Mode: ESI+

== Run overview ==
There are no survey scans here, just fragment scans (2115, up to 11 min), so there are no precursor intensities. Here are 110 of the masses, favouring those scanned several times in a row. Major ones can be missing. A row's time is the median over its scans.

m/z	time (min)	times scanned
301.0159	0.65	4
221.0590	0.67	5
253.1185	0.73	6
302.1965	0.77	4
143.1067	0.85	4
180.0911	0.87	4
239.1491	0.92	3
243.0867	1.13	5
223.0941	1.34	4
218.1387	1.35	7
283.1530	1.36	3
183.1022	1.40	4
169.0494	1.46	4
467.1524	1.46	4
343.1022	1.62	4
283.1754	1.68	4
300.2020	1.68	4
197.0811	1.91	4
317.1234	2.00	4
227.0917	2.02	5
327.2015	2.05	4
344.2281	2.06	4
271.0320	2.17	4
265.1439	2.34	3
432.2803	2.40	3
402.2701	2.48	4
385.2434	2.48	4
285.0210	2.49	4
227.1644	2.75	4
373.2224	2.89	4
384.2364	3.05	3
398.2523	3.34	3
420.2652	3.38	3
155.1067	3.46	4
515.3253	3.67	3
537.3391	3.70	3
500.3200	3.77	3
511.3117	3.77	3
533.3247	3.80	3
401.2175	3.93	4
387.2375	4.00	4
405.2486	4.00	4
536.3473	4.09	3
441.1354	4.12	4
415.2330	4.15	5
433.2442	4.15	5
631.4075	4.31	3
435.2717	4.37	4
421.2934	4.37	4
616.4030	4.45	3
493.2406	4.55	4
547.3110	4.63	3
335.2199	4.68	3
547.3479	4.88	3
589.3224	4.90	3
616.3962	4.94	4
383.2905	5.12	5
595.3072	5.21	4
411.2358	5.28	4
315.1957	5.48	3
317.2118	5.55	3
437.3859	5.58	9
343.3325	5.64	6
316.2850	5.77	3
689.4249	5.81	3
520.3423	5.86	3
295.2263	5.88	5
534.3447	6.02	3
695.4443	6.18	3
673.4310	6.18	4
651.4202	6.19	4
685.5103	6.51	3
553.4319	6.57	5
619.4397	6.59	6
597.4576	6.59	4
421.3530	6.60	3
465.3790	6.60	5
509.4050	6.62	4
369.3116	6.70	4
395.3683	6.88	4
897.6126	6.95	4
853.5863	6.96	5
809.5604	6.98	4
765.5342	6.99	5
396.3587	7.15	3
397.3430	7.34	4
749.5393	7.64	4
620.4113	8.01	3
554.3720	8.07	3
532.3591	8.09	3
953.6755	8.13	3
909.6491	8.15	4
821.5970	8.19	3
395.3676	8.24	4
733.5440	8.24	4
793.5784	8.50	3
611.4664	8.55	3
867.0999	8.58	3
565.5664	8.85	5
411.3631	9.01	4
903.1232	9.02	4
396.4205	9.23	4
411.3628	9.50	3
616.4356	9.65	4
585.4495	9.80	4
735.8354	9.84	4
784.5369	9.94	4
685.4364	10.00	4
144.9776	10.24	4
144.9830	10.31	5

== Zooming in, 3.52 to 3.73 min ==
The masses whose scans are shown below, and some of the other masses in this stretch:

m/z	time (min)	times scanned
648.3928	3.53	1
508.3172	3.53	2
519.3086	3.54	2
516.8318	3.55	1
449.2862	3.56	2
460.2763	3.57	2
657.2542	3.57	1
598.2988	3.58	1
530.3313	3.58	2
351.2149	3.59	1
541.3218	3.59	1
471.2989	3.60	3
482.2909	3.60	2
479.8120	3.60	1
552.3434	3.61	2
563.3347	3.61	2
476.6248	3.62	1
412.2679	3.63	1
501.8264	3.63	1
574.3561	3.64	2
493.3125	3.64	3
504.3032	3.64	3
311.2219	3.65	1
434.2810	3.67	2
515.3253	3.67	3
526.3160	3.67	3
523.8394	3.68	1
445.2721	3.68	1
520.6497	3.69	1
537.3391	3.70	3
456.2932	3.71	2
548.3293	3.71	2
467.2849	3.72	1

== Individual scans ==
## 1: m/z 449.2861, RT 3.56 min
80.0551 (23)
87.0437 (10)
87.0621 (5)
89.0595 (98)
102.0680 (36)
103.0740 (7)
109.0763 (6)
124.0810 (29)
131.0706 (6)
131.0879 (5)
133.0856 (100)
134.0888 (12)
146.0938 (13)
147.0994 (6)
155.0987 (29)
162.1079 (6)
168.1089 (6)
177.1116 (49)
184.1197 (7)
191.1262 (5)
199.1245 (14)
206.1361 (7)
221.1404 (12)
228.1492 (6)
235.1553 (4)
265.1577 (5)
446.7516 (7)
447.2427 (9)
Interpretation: Low-mass fragments fit 131.0706 C6H11O3+, 109.0763 C6H9N2+, 89.0595 C4H9O2+, 87.0437 C4H7O2+. Commonly read as 89.0595 (polyethylene glycol unit), though other structures fit. Formula candidates: C21H41N2O8+ 0.19.

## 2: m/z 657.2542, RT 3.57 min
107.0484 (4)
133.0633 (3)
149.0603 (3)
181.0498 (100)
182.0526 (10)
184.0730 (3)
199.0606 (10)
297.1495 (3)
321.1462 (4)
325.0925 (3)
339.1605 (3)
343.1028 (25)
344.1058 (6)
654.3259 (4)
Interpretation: Ion C34H41O13+, likely [M+H]+ of C34H40O13; structure open.
Annotated peaks:
  m/z 181.0498 C9H9O4+
  m/z 199.0606 C9H11O5+
  m/z 343.1028 C15H19O9+
Chance of each structure for C34H40O13 [M+H]+:
  COc1cc(C(=O)OCC2OC(OC(CCc3ccc(O)cc3)CC(=O)CCc3ccc(O)cc3)C(O)C(O)C2O)cc(OC)c1O (in silico) 0.12
  not listed 0.88

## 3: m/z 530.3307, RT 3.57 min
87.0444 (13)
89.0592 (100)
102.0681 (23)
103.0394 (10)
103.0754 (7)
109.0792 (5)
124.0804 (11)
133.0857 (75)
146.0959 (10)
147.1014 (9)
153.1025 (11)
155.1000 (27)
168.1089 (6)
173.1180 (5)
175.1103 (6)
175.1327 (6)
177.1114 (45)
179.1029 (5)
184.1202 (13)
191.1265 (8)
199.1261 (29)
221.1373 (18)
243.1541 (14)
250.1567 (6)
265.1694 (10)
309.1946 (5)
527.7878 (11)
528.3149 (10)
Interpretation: Best ion formula, uncertain: C27H48NO9+. This scan alone may not settle the call.
Annotated peaks:
  m/z 87.0444 C4H7O2+
  m/z 89.0592 C4H9O2+
  m/z 103.0394 C4H7O3+
  m/z 103.0754 C5H11O2+
  m/z 146.0959 C10H12N+
  m/z 147.1014 C7H15O3+
  m/z 173.1180 C9H17O3+
  m/z 175.1327 C9H19O3+
  m/z 221.1373 C10H21O5+

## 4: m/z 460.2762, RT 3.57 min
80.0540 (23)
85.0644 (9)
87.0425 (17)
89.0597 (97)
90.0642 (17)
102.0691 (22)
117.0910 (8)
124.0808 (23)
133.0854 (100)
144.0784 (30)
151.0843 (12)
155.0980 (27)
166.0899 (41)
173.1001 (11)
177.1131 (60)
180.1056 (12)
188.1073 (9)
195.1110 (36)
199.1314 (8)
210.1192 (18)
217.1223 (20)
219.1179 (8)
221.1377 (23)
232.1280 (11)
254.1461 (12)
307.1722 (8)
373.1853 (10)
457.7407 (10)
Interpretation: Low-mass fragments fit 117.0910 C6H13O2+, 89.0597 C4H9O2+, 85.0644 C5H9O+. Commonly read as 89.0597 (polyethylene glycol unit), though other structures fit.

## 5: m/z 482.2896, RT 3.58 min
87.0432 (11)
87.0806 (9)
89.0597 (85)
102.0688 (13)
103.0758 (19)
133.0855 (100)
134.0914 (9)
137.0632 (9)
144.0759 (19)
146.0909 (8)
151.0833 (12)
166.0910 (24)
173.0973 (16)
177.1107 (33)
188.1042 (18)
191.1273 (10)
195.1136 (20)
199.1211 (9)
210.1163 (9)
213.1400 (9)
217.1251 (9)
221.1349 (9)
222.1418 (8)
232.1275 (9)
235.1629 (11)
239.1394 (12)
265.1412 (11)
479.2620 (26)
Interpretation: Best ion formula, uncertain: C29H40NO5+.
Annotated peaks:
  m/z 87.0432 C4H7O2+
  m/z 87.0806 C5H11O+
  m/z 103.0758 C5H11O2+
  m/z 191.1273 C9H19O4+

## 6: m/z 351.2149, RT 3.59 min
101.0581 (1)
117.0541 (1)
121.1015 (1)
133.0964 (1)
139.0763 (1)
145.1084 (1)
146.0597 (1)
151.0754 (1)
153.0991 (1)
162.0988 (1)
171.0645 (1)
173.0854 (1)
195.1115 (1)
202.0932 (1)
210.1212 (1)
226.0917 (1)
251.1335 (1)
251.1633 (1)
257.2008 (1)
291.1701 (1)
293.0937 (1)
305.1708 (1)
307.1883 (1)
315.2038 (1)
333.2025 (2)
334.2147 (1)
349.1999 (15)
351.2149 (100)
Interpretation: Best ion formula, uncertain: C18H32NaO5+. This scan alone may not settle the call.

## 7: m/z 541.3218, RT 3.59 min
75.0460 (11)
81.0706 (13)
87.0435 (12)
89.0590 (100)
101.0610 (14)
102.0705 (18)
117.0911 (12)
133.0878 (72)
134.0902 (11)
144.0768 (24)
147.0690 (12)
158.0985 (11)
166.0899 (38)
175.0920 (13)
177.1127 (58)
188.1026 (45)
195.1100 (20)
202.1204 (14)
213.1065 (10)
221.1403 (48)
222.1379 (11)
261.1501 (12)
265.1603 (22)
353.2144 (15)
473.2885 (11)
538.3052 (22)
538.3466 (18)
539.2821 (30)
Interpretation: Ion formula C25H49O12+; adduct and structure open. This scan alone may not settle the call.

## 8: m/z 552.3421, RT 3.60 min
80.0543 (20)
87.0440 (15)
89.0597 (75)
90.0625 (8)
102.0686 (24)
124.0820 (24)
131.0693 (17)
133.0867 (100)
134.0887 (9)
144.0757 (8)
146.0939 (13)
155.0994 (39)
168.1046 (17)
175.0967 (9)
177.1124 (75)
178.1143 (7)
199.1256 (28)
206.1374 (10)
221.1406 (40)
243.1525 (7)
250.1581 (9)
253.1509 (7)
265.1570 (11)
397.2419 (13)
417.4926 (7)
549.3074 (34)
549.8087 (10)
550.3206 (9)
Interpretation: Low-mass fragments fit 89.0597 C4H9O2+, 87.0440 C4H7O2+. Commonly read as 89.0597 (polyethylene glycol unit), though other structures fit.

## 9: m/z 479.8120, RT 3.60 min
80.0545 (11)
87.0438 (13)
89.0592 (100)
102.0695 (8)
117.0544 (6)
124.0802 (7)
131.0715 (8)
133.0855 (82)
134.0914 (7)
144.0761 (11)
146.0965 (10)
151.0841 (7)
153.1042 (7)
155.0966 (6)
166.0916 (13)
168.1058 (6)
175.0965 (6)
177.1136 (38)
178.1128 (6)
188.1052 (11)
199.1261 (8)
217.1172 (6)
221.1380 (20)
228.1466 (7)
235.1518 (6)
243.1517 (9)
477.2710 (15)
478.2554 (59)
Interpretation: Low-mass fragments fit 146.0965 C10H12N+, 117.0544 C5H9O3+, 89.0592 C4H9O2+, 87.0438 C4H7O2+. Commonly read as 89.0592 (polyethylene glycol unit), though other structures fit.

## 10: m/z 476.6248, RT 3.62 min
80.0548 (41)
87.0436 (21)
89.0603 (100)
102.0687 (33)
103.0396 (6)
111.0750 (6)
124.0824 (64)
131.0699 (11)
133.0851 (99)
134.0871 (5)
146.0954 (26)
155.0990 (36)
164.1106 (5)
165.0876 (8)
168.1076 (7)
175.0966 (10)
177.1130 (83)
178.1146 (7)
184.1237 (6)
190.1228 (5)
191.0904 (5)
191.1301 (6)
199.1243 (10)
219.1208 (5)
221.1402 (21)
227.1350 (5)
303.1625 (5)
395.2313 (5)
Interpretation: Low-mass fragments fit 131.0699 C6H11O3+, 87.0436 C4H7O2+.

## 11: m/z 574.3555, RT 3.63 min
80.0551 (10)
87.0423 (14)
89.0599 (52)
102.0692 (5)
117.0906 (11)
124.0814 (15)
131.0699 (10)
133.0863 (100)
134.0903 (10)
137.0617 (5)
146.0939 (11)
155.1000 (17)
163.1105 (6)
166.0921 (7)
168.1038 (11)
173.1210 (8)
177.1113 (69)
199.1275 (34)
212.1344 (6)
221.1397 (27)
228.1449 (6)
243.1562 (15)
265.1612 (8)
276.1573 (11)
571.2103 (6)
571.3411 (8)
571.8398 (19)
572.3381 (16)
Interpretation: Low-mass fragments fit 131.0699 C6H11O3+, 117.0906 C6H13O2+, 89.0599 C4H9O2+. Commonly read as 89.0599 (polyethylene glycol unit), though other structures fit.

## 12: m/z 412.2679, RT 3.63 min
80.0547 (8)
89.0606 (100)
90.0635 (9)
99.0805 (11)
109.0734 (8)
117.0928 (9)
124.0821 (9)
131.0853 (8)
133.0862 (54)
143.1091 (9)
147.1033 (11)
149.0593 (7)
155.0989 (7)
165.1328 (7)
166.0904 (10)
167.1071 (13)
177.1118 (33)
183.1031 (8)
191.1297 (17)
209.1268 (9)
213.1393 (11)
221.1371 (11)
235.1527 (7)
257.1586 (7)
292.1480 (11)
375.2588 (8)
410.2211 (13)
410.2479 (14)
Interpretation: Low-mass fragments fit 167.1071 C10H15O2+, 131.0853 C10H11+, 99.0805 C6H11O+.

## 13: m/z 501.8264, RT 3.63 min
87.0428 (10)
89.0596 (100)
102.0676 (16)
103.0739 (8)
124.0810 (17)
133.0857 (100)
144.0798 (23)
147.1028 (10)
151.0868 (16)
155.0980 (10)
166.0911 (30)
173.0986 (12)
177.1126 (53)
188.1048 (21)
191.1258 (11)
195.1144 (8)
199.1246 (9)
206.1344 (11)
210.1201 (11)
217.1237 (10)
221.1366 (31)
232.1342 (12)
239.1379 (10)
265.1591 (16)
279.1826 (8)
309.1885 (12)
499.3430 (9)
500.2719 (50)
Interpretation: Low-mass fragments fit 151.0868 C8H11N2O+, 89.0596 C4H9O2+. Commonly read as 89.0596 (polyethylene glycol unit), though other structures fit.

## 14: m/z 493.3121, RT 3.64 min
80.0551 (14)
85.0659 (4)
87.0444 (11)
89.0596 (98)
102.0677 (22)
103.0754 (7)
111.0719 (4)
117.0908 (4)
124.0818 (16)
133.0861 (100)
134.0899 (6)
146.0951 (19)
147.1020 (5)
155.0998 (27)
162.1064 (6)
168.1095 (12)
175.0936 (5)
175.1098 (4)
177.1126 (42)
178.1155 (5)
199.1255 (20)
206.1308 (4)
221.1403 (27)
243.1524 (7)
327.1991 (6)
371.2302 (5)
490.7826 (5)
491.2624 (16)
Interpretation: Low-mass fragments fit 103.0754 C5H11O2+, 89.0596 C4H9O2+, 87.0444 C4H7O2+. Commonly read as 89.0596 (polyethylene glycol unit), though other structures fit.

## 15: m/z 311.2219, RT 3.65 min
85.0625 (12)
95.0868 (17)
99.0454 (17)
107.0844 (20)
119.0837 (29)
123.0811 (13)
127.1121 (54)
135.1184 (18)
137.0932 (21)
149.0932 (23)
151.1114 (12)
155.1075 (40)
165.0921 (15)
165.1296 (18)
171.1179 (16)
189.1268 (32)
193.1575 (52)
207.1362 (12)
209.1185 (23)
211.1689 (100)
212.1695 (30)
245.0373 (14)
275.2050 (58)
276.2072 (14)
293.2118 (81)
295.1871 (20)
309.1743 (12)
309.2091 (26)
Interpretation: Ion formula C18H31O4+; adduct and structure open. This scan alone may not settle the call.

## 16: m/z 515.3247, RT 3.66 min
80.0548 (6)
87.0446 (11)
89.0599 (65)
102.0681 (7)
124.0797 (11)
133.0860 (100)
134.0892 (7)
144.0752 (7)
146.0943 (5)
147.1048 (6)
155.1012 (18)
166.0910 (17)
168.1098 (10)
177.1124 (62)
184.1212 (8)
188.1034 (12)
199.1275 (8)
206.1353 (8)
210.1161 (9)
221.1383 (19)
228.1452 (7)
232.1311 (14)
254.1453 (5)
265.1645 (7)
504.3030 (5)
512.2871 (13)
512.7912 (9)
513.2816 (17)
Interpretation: Best ion formula, uncertain: C23H48NO11+. The selected precursor is its M+1 isotope peak.

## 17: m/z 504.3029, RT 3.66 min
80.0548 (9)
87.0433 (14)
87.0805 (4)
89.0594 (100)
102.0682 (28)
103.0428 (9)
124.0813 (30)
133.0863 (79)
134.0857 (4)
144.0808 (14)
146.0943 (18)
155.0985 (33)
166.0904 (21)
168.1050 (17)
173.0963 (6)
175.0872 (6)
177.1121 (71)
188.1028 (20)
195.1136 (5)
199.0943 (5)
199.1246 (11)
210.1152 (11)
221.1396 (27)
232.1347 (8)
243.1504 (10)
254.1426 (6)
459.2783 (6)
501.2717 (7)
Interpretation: Best ion formula, uncertain: C21H46NO12+. This scan alone may not settle the call.
Annotated peaks:
  m/z 87.0433 C4H7O2+
  m/z 87.0805 C5H11O+
  m/z 89.0594 C4H9O2+
  m/z 144.0808 C10H10N+
  m/z 173.0963 C12H13O+

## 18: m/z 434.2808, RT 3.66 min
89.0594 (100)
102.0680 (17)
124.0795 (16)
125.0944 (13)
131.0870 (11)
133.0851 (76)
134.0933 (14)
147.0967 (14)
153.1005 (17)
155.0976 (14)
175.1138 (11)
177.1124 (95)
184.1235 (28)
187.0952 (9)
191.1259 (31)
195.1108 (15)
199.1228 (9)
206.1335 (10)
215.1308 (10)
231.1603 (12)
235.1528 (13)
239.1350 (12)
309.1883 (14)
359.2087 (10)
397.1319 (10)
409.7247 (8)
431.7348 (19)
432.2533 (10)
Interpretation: Low-mass fragments fit 89.0594 C4H9O2+. Commonly read as 89.0594 (polyethylene glycol unit), though other structures fit.

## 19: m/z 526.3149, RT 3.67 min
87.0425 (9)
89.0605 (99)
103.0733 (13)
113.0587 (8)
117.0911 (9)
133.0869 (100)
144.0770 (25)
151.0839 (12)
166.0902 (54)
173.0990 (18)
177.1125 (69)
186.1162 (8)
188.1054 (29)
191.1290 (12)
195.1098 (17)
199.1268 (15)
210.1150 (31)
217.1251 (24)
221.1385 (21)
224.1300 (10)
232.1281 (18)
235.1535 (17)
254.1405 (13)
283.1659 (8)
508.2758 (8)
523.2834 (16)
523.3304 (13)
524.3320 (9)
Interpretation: Low-mass fragments fit 144.0770 C5H10N3O2+, 117.0911 C6H13O2+.

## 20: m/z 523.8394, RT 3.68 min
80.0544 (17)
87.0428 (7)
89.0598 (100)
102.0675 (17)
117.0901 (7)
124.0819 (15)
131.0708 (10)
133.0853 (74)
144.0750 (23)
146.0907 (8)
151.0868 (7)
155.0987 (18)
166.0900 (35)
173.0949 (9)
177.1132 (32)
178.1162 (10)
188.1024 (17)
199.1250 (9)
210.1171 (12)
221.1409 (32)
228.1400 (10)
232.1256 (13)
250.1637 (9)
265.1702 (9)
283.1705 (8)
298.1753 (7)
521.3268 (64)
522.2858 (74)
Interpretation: Low-mass fragments fit 151.0868 C8H11N2O+, 89.0598 C4H9O2+. Commonly read as 89.0598 (polyethylene glycol unit), though other structures fit.

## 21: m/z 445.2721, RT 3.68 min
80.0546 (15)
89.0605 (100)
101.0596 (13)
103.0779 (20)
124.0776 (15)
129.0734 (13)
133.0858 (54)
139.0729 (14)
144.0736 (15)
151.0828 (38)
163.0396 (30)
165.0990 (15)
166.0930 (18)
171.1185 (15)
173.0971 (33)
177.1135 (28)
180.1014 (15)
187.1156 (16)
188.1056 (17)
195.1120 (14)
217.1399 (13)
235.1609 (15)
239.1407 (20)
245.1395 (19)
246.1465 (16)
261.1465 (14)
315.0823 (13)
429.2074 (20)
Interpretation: Low-mass fragments fit 101.0596 C5H9O2+.

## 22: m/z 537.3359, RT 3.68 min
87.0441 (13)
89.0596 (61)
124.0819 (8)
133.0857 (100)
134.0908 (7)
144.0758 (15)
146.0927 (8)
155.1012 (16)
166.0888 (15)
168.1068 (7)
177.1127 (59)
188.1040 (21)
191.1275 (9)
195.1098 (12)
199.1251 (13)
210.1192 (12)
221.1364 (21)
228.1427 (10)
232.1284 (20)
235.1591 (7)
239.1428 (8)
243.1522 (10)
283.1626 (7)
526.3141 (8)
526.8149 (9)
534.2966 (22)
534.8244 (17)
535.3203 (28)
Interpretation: Best ion formula, uncertain: C27H54O6PS+. This scan alone may not settle the call.
Annotated peaks:
  m/z 87.0441 C4H7O2+
  m/z 232.1284 C15H20S+•
  m/z 239.1428 C17H19O+

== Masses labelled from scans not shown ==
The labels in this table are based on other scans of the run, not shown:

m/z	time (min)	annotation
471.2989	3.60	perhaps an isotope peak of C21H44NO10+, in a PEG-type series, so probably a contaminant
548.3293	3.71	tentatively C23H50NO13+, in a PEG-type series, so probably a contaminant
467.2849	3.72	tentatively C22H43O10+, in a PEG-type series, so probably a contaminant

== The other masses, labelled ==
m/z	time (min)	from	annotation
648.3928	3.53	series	likely a PEG-type polymer or detergent, in a series with steps of C2H4O
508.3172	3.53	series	likely a PEG-type polymer or detergent, in a series with steps of C2H4O
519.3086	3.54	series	likely a PEG-type polymer or detergent, in a series with steps of C2H4O
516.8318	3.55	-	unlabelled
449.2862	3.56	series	likely a PEG-type polymer or detergent, in a series with steps of C2H4O
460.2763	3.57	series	likely a PEG-type polymer or detergent, in a series with steps of C2H4O
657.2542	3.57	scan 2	probably C34H40O13 [M+H]+
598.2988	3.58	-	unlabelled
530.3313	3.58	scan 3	tentatively C27H48NO9+, in a PEG-type series, so probably a contaminant
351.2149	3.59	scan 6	tentatively C18H32NaO5+
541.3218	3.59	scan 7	probably C25H49O12+, in a PEG-type series, so probably a contaminant
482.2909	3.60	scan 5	tentatively C29H40NO5+, in a PEG-type series, so probably a contaminant
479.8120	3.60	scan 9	unlabelled
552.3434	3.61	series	likely a PEG-type polymer or detergent, in a series with steps of C2H4O
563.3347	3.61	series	likely a PEG-type polymer or detergent, in a series with steps of C2H4O
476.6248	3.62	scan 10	unlabelled
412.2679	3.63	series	likely a PEG-type polymer or detergent, in a series with steps of C2H4O
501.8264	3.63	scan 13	unlabelled
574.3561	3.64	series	likely a PEG-type polymer or detergent, in a series with steps of C2H4O
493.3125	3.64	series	likely a PEG-type polymer or detergent, in a series with steps of C2H4O
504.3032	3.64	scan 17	tentatively C21H46NO12+, in a PEG-type series, so probably a contaminant
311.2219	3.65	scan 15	probably C18H31O4+
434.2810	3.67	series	likely a PEG-type polymer or detergent, in a series with steps of C2H4O
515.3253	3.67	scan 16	perhaps an isotope peak of C23H48NO11+, in a PEG-type series, so probably a contaminant
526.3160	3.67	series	likely a PEG-type polymer or detergent, in a series with steps of C2H4O
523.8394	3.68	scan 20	unlabelled
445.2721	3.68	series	likely a PEG-type polymer or detergent, in a series with steps of C2H4O
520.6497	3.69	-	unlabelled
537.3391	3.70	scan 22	tentatively C27H54O6PS+, in a PEG-type series, so probably a contaminant
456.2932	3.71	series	likely a PEG-type polymer or detergent, in a series with steps of C2H4O